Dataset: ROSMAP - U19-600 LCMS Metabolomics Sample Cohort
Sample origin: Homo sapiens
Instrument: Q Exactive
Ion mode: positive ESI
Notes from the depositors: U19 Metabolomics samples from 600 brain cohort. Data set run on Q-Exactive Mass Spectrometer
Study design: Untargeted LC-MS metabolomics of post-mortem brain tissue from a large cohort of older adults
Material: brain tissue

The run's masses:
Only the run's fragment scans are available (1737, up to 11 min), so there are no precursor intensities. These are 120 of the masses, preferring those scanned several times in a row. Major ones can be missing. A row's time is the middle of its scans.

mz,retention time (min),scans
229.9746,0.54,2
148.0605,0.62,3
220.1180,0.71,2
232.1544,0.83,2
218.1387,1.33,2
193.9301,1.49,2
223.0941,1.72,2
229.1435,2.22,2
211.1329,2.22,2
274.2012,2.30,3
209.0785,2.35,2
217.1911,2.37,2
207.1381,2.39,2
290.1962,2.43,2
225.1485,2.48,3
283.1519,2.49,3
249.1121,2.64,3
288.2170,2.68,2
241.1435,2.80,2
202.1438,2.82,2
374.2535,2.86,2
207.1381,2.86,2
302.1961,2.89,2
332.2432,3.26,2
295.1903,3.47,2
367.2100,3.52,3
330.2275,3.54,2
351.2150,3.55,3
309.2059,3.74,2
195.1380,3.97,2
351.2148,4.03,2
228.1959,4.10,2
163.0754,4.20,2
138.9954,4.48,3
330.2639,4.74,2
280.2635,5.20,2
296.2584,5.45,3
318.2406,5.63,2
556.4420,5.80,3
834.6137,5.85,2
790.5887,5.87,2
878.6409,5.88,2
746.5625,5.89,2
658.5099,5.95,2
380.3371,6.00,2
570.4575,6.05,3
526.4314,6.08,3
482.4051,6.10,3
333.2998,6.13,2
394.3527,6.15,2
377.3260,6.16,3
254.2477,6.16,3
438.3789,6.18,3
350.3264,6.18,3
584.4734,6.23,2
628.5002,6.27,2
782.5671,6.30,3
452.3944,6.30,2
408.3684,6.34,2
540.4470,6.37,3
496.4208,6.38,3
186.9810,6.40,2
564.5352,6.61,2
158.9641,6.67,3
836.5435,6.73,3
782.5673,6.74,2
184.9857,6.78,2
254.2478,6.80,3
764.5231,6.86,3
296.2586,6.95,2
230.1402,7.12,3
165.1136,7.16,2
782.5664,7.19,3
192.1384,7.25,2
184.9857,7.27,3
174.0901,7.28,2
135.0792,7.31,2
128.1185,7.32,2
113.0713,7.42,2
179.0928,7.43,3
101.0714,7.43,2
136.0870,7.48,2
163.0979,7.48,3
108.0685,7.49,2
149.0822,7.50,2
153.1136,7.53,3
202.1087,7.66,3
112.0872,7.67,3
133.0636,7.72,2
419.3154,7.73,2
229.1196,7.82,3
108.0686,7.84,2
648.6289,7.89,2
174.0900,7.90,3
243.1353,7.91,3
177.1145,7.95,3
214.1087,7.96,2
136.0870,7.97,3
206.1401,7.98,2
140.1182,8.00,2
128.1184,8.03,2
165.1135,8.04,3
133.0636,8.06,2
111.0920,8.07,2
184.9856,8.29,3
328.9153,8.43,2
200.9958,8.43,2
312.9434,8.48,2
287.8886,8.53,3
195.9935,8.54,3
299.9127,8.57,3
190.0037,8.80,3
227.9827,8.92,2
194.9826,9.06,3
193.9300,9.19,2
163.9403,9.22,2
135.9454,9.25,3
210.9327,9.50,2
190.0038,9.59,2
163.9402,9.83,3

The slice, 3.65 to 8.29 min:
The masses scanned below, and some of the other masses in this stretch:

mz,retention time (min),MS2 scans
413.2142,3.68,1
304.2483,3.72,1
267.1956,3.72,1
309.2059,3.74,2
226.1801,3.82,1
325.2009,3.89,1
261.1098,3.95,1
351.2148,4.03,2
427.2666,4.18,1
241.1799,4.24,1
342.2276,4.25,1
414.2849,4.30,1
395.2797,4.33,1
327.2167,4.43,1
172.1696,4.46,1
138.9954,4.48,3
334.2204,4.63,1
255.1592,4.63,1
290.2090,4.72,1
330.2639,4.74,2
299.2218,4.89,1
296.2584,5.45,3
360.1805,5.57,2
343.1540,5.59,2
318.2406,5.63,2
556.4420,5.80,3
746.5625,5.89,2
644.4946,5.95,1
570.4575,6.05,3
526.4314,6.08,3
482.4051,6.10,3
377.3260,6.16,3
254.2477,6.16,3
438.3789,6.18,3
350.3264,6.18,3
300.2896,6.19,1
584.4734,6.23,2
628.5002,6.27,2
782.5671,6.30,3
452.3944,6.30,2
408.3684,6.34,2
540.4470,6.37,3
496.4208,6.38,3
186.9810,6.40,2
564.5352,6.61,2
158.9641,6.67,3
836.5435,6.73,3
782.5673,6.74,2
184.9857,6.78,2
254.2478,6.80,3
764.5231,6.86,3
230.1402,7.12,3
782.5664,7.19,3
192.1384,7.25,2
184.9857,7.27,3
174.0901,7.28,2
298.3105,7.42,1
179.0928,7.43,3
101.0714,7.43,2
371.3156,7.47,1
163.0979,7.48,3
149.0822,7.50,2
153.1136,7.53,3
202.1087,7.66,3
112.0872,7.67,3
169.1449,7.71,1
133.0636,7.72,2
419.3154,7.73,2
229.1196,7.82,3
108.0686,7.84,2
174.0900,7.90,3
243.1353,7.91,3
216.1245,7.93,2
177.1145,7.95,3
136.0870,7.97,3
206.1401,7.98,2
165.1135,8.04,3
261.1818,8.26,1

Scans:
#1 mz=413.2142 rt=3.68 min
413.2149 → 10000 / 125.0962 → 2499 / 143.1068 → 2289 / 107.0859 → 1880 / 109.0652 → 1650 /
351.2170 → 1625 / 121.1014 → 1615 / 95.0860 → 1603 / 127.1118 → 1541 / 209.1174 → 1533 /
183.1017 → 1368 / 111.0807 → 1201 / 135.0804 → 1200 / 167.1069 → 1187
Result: Ion formula probably C19H34NaO8+. This ion alone may not settle the call.
Annotated peaks: 95.0860 C7H11+; 107.0859 C8H11+; 109.0652 C7H9O+; 111.0807 C7H11O+; 121.1014 C9H13+; 125.0962 C8H13O+; 127.1118 C8H15O+; 135.0804 C9H11O+; 143.1068 C8H15O2+; 167.1069 C10H15O2+; 183.1017 C10H15O3+; 209.1174 C12H17O3+; 413.2149 C19H34NaO8+ (precursor)

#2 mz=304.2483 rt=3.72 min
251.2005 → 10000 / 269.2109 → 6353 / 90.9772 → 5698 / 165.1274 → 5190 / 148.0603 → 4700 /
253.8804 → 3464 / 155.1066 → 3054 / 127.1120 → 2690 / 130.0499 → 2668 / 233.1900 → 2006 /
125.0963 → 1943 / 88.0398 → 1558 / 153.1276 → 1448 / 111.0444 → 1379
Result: Ion formula C16H34NO4+; adduct and structure open.
Annotated peaks: 111.0444 C6H7O2+; 125.0963 C8H13O+; 127.1120 C8H15O+; 153.1276 C10H17O+; 155.1066 C9H15O2+; 165.1274 C11H17O+; 233.1900 C16H25O+; 251.2005 C16H27O2+ (loss of 2 H2O + NH3)

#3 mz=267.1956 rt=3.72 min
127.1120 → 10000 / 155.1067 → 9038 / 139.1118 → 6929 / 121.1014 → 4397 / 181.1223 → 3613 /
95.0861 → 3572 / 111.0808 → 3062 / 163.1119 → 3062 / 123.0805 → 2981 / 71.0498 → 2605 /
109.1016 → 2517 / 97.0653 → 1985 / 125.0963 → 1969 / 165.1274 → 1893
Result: Ion formula C16H27O3+; adduct and structure open.
Annotated peaks: 71.0498 C4H7O+; 95.0861 C7H11+; 97.0653 C6H9O+; 109.1016 C8H13+; 111.0808 C7H11O+; 121.1014 C9H13+; 123.0805 C8H11O+; 125.0963 C8H13O+; 127.1120 C8H15O+; 139.1118 C9H15O+; 155.1067 C9H15O2+; 163.1119 C11H15O+; 165.1274 C11H17O+; 181.1223 C11H17O2+ (loss of C5H10O)

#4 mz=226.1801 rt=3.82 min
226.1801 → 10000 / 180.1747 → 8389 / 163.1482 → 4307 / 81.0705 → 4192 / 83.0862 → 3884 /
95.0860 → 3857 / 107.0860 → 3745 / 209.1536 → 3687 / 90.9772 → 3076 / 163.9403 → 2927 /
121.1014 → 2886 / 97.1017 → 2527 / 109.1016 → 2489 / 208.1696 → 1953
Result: Ion formula C13H24NO2+; adduct and structure open.
Annotated peaks: 81.0705 C6H9+; 83.0862 C6H11+; 95.0860 C7H11+; 97.1017 C7H13+; 107.0860 C8H11+; 109.1016 C8H13+; 121.1014 C9H13+; 163.1482 C12H19+ (loss of CH5NO2); 180.1747 C12H22N+ (loss of CH2O2); 208.1696 C13H22NO+ (loss of H2O); 209.1536 C13H21O2+ (loss of NH3); 226.1801 C13H24NO2+ (precursor)

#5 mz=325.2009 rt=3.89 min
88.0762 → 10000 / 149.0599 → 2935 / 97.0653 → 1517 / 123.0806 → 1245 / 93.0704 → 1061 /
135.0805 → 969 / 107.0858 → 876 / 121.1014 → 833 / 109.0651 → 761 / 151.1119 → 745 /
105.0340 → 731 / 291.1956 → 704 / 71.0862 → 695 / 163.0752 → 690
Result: Ion formula probably C18H29O5+. A better scan would help confirm this. Much of the strong signal is not assigned to this ion.

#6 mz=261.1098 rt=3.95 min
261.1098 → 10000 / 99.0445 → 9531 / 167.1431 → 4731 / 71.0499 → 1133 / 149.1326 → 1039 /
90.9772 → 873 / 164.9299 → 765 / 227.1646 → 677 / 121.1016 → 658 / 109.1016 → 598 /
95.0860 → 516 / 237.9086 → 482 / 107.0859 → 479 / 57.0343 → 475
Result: C13H18NaO4+; most likely C13H18O4 as [M+Na]+. No structure assigned. Likely class: Benzene and substituted derivatives. This ion alone may not settle the call.
Annotated peaks: 57.0343 C3H5O+; 71.0499 C4H7O+; 95.0860 C7H11+; 99.0445 C5H7O2+; 107.0859 C8H11+; 109.1016 C8H13+; 121.1016 C9H13+; 149.1326 C11H17+; 261.1098 C13H18NaO4+ (precursor)

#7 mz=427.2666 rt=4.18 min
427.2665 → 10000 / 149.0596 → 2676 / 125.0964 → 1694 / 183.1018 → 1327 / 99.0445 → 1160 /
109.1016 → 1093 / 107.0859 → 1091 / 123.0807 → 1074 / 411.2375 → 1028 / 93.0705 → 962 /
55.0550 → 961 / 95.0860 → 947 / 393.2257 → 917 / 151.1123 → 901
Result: C21H40NaO7+; most likely C21H40O7 as [M+Na]+. No structure assigned. Likely class: Fatty Acyls. This ion alone may not settle the call.
Annotated peaks: 55.0550 C4H7+; 93.0705 C7H9+; 95.0860 C7H11+; 99.0445 C5H7O2+; 107.0859 C8H11+; 109.1016 C8H13+; 123.0807 C8H11O+; 125.0964 C8H13O+; 149.0596 C9H9O2+; 151.1123 C10H15O+; 183.1018 C10H15O3+; 411.2375 C20H36NaO7+ (loss of CH4); 427.2665 C21H40NaO7+ (precursor)

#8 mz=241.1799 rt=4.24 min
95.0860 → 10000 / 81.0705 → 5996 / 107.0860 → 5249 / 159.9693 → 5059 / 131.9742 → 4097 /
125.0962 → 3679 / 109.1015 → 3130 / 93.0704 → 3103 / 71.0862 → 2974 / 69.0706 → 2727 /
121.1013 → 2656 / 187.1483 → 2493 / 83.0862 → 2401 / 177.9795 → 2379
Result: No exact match. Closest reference: 8-hydroxy-8-(3-octyloxiran-2-yl)octanoic acid, CCCCCCCCC1OC1C(O)CCCCCCC(=O)O ([M+H-H2O]+ 297.2424), shifted by -56.0626 (-C4H8). That gives C14H25O3+. The link is tentative.
Annotated peaks: 69.0706 C5H9+; 71.0862 C5H11+; 81.0705 C6H9+; 83.0862 C6H11+; 93.0704 C7H9+; 95.0860 C7H11+; 107.0860 C8H11+; 109.1015 C8H13+; 121.1013 C9H13+; 125.0962 C8H13O+; 187.1483 C14H19+ (loss of 3 H2O)

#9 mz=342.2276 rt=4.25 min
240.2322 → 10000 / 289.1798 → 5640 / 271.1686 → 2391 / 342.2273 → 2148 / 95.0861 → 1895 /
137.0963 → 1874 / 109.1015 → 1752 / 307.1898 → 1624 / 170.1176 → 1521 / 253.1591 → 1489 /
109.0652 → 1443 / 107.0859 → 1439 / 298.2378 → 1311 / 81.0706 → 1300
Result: Ion formula C18H32NO5+; adduct and structure open.
Annotated peaks: 81.0706 C6H9+; 95.0861 C7H11+; 107.0859 C8H11+; 109.0652 C7H9O+; 109.1015 C8H13+; 137.0963 C9H13O+; 170.1176 C9H16NO2+; 240.2322 C15H30NO+; 253.1591 C18H21O+; 289.1798 C18H25O3+ (loss of 2 H2O + NH3); 298.2378 C17H32NO3+ (loss of CO2); 342.2273 C18H32NO5+ (precursor)

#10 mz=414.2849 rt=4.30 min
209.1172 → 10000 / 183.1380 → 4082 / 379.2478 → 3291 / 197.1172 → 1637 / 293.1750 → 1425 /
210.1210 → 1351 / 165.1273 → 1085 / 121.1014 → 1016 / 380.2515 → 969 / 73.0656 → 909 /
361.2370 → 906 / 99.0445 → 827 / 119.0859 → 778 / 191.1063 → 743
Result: C22H40NO6+; most likely C22H36O6 as [M+NH4]+. No structure assigned.
Annotated peaks: 73.0656 C4H9O+; 99.0445 C5H7O2+; 119.0859 C9H11+; 121.1014 C9H13+; 165.1273 C11H17O+; 183.1380 C11H19O2+; 191.1063 C12H15O2+; 197.1172 C11H17O3+; 209.1172 C12H17O3+

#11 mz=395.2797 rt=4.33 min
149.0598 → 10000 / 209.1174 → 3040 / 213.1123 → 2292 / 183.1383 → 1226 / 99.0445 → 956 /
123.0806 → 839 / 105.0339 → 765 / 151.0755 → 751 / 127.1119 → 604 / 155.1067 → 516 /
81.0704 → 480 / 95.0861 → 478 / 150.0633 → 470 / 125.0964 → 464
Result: Ion formula probably C23H39O5+. A better scan would help confirm this.
Annotated peaks: 81.0704 C6H9+; 95.0861 C7H11+; 99.0445 C5H7O2+; 105.0339 C7H5O+; 123.0806 C8H11O+; 125.0964 C8H13O+; 127.1119 C8H15O+; 149.0598 C9H9O2+; 151.0755 C9H11O2+; 155.1067 C9H15O2+; 183.1383 C11H19O2+; 209.1174 C12H17O3+; 213.1123 C11H17O4+

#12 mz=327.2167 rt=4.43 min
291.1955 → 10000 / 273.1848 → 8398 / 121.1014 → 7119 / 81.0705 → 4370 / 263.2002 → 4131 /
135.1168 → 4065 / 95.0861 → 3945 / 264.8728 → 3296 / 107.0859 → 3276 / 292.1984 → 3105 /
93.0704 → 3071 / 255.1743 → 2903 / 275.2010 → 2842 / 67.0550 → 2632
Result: C18H31O5+; most likely C18H30O5 as [M+H]+. No structure assigned.
Annotated peaks: 67.0550 C5H7+; 81.0705 C6H9+; 93.0704 C7H9+; 95.0861 C7H11+; 107.0859 C8H11+; 121.1014 C9H13+; 135.1168 C10H15+; 255.1743 C18H23O+; 273.1848 C18H25O2+ (loss of 3 H2O); 291.1955 C18H27O3+ (loss of 2 H2O)

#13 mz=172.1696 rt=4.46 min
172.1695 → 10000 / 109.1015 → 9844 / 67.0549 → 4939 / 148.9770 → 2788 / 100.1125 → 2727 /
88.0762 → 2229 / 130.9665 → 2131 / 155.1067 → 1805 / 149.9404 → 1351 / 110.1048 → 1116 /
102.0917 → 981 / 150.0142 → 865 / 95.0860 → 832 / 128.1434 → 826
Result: C10H22NO+; most likely C10H21NO as [M+H]+. No structure assigned.
Annotated peaks: 67.0549 C5H7+; 88.0762 C4H10NO+ (loss of C6H12); 95.0860 C7H11+; 100.1125 C6H14N+ (loss of C4H8O); 102.0917 C5H12NO+ (loss of C5H10); 109.1015 C8H13+; 128.1434 C8H18N+ (loss of C2H4O); 172.1695 C10H22NO+ (precursor)

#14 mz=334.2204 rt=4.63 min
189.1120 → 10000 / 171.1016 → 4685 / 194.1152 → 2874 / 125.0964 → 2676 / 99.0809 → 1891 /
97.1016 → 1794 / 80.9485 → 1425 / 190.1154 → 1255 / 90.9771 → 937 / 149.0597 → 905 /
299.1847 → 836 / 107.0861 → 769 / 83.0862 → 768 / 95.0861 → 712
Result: Fragments with one fitting formula: 125.0964 C8H13O+, 107.0861 C8H11+, 99.0809 C6H11O+, 97.1016 C7H13+, 95.0861 C7H11+, 83.0862 C6H11+. Formula: undetermined. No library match.

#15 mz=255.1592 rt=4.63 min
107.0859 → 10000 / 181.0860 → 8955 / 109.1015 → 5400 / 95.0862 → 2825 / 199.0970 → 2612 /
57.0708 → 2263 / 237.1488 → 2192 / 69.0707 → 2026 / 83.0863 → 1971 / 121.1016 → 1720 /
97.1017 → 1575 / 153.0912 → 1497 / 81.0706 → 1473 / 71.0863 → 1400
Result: C14H23O4+; most likely C14H22O4 as [M+H]+. No structure assigned.
Annotated peaks: 57.0708 C4H9+; 69.0707 C5H9+; 71.0863 C5H11+; 81.0706 C6H9+; 83.0863 C6H11+; 95.0862 C7H11+; 97.1017 C7H13+; 107.0859 C8H11+; 109.1015 C8H13+; 121.1016 C9H13+; 153.0912 C9H13O2+; 181.0860 C10H13O3+ (loss of C4H10O); 199.0970 C10H15O4+ (loss of C4H8); 237.1488 C14H21O3+ (loss of H2O)
Chance of each structure for C14H22O4 [M+H]+: CCCCOC(=O)C1CC(C)=C(C)CC1C(=O)O 0.05; CC(C)COC(=O)C12CCC(C)(C(=O)O1)C2(C)C 0.05; CC1=C(C)CC(C(=O)OCC(C)C)C(C(=O)O)C1 0.03; CCCCOC(=O)C12CCC(C)(C(=O)O1)C2(C)C (in silico) 0.03; other 0.84

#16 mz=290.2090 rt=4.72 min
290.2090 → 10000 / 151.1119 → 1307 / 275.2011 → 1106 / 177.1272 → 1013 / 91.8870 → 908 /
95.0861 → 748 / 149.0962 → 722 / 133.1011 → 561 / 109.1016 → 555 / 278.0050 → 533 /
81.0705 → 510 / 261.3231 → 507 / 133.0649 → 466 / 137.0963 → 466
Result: Ion formula C16H29NNaO2+; adduct and structure open. This ion alone may not settle the call.
Annotated peaks: 81.0705 C6H9+; 95.0861 C7H11+; 109.1016 C8H13+; 133.0649 C9H9O+; 133.1011 C10H13+; 137.0963 C9H13O+; 149.0962 C10H13O+; 151.1119 C10H15O+; 177.1272 C12H17O+; 290.2090 C16H29NNaO2+ (precursor)

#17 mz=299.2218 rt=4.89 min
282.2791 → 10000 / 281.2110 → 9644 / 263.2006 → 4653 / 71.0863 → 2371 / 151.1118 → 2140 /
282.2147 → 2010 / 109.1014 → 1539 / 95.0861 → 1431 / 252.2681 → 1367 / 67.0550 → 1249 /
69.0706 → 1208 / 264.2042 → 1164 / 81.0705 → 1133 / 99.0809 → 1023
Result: C17H31O4+; most likely C17H30O4 as [M+H]+. No structure assigned.
Annotated peaks: 67.0550 C5H7+; 69.0706 C5H9+; 71.0863 C5H11+; 81.0705 C6H9+; 95.0861 C7H11+; 99.0809 C6H11O+; 109.1014 C8H13+; 151.1118 C10H15O+; 263.2006 C17H27O2+ (loss of 2 H2O); 281.2110 C17H29O3+ (loss of H2O)

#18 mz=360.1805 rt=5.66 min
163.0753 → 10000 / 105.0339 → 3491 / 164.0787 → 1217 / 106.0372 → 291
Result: [M+NH4]+ of C20H22O5; best candidate, uncertain: Di(propylene glycol) dibenzoate, CC(COCC(C)OC(=O)c1ccccc1)OC(=O)c1ccccc1. Likely class: Benzene and substituted derivatives.
Annotated peaks: 105.0339 C7H5O+; 163.0753 C10H11O2+
Chance of each structure for C20H22O5 [M+NH4]+: Di(propylene glycol) dibenzoate, CC(COCC(C)OC(=O)c1ccccc1)OC(=O)c1ccccc1 0.63; 2-(2-benzoyloxypropoxy)propyl benzoate, CC(COC(=O)c1ccccc1)OCC(C)OC(=O)c1ccccc1 0.14; 2-(1-benzoyloxypropan-2-yloxy)propyl benzoate, CC(COC(=O)c1ccccc1)OC(C)COC(=O)c1ccccc1 0.06; 3-(3-benzoyloxypropoxy)propyl benzoate, O=C(OCCCOCCCOC(=O)c1ccccc1)c1ccccc1 0.04; other 0.13

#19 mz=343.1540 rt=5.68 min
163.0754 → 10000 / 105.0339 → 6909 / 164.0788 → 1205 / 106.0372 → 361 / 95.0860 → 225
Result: Comes out with scan 18, and together they fit one molecule, C20H22O5, as [M+NH4]+ there and [M+H]+ here. That would make the ion C20H23O5+.
Annotated peaks: 105.0339 C7H5O+; 163.0754 C10H11O2+

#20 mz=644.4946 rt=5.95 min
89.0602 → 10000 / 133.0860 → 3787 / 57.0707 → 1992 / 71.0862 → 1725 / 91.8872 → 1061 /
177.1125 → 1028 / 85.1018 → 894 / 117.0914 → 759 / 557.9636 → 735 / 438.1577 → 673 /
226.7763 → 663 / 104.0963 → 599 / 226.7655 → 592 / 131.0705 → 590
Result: C32H70NO11+; most likely C32H66O11 as [M+NH4]+. No structure assigned. Likely class: Organooxygen compounds.
Annotated peaks: 57.0707 C4H9+; 71.0862 C5H11+; 85.1018 C6H13+; 89.0602 C4H9O2+; 117.0914 C6H13O2+; 131.0705 C6H11O3+; 133.0860 C6H13O3+; 177.1125 C8H17O4+
Chance of each structure for C32H66O11 [M+NH4]+: CCCCCCCCCCCCOCCOCCOCCOCCOCCOCCOCCOCCOCCOCCO 0.53; other 0.47

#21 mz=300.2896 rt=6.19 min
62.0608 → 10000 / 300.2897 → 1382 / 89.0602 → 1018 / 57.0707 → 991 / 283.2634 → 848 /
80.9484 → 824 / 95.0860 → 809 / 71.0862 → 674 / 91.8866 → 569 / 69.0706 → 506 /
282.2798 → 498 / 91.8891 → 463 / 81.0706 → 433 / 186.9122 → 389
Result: NAE 16:0, C18H37NO2, [M+H]+; N-acylethanolamine by its class-specific fragments.
Annotated peaks: 57.0707 C4H9+; 62.0608 C2H8NO+; 69.0706 C5H9+; 71.0862 C5H11+; 81.0706 C6H9+; 95.0860 C7H11+; 282.2798 C18H36NO+ (loss of H2O); 283.2634 C18H35O2+ (loss of NH3); 300.2897 C18H38NO2+ (precursor)

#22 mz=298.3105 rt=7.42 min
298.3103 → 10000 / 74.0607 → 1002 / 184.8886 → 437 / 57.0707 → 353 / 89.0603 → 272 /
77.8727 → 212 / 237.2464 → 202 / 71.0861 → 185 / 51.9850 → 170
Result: C19H40NO+; most likely C19H39NO as [M+H]+. No structure assigned.
Annotated peaks: 57.0707 C4H9+; 71.0861 C5H11+; 74.0607 C3H8NO+; 298.3103 C19H40NO+ (precursor)
Chance of each structure for C19H39NO [M+H]+: N-hexadecyl-N-methylacetamide, CCCCCCCCCCCCCCCCN(C)C(C)=O 0.14; other 0.86

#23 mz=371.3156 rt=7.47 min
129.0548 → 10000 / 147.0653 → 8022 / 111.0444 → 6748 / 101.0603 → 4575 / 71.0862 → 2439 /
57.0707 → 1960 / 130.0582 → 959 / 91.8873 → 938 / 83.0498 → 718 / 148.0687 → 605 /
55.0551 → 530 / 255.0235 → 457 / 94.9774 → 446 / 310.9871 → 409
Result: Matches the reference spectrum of Di(2-ethylhexyl) adipate. Formula C22H42O4, ion [M+H]+, structure C(=O)(CCCCC(=O)OCC(CC)CCCC)OCC(CC)CCCC. (Lipids and lipid-like molecules / Fatty Acyls).
Annotated peaks: 55.0551 C4H7+; 57.0707 C4H9+; 71.0862 C5H11+; 83.0498 C5H7O+; 101.0603 C5H9O2+; 111.0444 C6H7O2+; 129.0548 C6H9O3+; 147.0653 C6H11O4+

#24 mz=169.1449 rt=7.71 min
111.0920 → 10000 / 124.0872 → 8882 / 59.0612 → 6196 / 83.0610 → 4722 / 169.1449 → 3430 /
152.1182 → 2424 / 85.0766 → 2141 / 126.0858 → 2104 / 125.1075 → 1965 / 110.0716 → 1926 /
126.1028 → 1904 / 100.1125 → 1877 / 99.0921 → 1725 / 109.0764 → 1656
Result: Ion formula C8H17N4+; adduct and structure open.
Annotated peaks: 59.0612 C2H7N2+; 83.0610 C4H7N2+ (loss of C4H10N2); 85.0766 C4H9N2+ (loss of C4H8N2); 99.0921 C5H11N2+ (loss of C3H6N2); 100.1125 C6H14N+ (loss of C2H3N3); 109.0764 C6H9N2+ (loss of C2H8N2); 110.0716 C5H8N3+ (loss of C3H9N); 111.0920 C6H11N2+ (loss of C2H6N2); 124.0872 C6H10N3+ (loss of C2H7N); 125.1075 C7H13N2+ (loss of CH4N2); 126.1028 C6H12N3+ (loss of C2H5N); 152.1182 C8H14N3+ (loss of NH3); 169.1449 C8H17N4+ (precursor)

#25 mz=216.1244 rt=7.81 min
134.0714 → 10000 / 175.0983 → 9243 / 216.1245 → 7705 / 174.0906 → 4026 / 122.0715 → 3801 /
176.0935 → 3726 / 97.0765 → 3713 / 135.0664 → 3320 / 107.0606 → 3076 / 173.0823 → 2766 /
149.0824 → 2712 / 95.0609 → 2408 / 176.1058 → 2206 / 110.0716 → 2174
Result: Ion formula C11H14N5+; adduct and structure open.
Annotated peaks: 95.0609 C5H7N2+; 97.0765 C5H9N2+; 107.0606 C6H7N2+; 110.0716 C5H8N3+; 122.0715 C6H8N3+ (loss of C5H6N2); 134.0714 C7H8N3+ (loss of C4H6N2); 135.0664 C6H7N4+ (loss of C5H7N); 149.0824 C7H9N4+ (loss of C4H5N); 173.0823 C9H9N4+ (loss of C2H5N); 174.0906 C9H10N4+•; 175.0983 C9H11N4+ (loss of C2H3N); 176.0935 C8H10N5+ (loss of C3H4); 176.1058 C9H12N4+•; 216.1245 C11H14N5+ (precursor)

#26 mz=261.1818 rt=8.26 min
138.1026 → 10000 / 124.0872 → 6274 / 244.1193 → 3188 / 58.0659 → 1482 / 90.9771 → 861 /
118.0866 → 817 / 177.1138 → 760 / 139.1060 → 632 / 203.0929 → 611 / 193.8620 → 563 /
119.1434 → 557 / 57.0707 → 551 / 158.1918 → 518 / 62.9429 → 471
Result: Fragments with one fitting formula: 138.1026 C7H12N3+, 124.0872 C6H10N3+, 118.0866 C5H12NO2+. Formula: undetermined. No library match.

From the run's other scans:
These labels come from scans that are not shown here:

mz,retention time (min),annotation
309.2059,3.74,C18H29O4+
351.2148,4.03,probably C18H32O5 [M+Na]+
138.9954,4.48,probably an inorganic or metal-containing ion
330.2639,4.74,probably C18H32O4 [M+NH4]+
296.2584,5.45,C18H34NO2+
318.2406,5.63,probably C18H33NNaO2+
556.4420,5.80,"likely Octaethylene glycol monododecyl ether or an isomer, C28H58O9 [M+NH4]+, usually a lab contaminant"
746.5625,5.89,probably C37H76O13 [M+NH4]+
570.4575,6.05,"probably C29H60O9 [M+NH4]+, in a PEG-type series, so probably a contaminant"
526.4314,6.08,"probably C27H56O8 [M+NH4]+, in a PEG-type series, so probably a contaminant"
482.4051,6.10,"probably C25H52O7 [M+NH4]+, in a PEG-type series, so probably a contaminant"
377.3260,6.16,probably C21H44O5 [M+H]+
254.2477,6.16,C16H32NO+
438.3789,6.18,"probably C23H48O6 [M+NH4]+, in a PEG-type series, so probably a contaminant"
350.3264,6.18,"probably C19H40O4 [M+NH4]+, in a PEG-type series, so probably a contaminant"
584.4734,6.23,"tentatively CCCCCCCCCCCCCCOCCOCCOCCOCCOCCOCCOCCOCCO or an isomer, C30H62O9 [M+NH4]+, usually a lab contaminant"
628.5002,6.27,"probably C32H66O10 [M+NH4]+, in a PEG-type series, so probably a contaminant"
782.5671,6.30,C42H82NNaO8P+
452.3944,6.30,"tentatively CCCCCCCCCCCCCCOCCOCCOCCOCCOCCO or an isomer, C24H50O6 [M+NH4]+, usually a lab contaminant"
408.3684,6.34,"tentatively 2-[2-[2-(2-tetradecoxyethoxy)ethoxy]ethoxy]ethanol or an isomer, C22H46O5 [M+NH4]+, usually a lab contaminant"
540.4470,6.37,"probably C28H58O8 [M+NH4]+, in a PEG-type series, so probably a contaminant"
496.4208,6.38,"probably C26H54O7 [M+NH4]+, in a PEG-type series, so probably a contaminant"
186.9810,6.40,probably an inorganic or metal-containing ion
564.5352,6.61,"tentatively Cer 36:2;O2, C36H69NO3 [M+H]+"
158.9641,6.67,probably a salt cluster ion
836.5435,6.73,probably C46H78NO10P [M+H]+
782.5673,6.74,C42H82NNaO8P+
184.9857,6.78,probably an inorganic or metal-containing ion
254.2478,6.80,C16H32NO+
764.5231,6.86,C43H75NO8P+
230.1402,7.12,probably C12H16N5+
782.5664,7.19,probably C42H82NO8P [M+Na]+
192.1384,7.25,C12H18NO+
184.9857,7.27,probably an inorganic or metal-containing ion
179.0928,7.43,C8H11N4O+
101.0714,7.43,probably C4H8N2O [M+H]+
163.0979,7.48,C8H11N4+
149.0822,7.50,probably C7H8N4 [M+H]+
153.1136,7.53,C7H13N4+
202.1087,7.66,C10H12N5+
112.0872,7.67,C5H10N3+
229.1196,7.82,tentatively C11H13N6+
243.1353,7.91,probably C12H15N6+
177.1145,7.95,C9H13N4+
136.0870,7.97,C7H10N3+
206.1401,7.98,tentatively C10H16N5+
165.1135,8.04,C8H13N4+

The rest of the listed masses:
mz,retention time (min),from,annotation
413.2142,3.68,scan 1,tentatively C19H34NaO8+
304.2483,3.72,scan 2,C16H34NO4+
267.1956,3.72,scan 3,C16H27O3+
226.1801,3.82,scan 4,C13H24NO2+
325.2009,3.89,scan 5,tentatively C18H29O5+ (the spectrum may be mixed)
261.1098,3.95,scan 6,probably C13H18O4 [M+Na]+
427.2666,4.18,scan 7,probably C21H40O7 [M+Na]+
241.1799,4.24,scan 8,C14H25O3+
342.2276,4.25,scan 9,C18H32NO5+
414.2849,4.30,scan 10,probably C22H36O6 [M+NH4]+
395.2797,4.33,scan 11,tentatively C23H39O5+
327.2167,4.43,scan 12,probably C18H30O5 [M+H]+
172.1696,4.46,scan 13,probably C10H21NO [M+H]+
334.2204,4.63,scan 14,unassigned
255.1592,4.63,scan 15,probably C14H22O4 [M+H]+
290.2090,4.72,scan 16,probably C16H29NNaO2+
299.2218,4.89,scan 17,probably C17H30O4 [M+H]+
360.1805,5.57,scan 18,"tentatively Di(propylene glycol) dibenzoate, C20H22O5 [M+NH4]+, usually a lab contaminant"
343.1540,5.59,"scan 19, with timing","probably [M+H]+ of the molecule that gives 360.1805 (tentatively Di(propylene glycol) dibenzoate), usually a lab contaminant"
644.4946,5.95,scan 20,"probably C32H66O11 [M+NH4]+, in a PEG-type series, so probably a contaminant"
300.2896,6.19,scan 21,"NAE 16:0, C18H37NO2 [M+H]+"
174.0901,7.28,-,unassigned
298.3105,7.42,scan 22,probably C19H39NO [M+H]+
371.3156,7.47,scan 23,"putatively Di(2-ethylhexyl) adipate, C22H42O4 [M+H]+, usually a lab contaminant"
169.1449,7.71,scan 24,C8H17N4+
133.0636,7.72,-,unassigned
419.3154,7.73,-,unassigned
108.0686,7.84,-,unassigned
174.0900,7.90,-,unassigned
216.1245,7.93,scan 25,C11H14N5+
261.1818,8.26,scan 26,unassigned

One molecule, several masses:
- At 5.57 min, 2 masses probably come from one molecule, tentatively Di(propylene glycol) dibenzoate (C20H22O5), usually a lab contaminant: 360.1805 [M+NH4]+ and 343.1540 [M+H]+.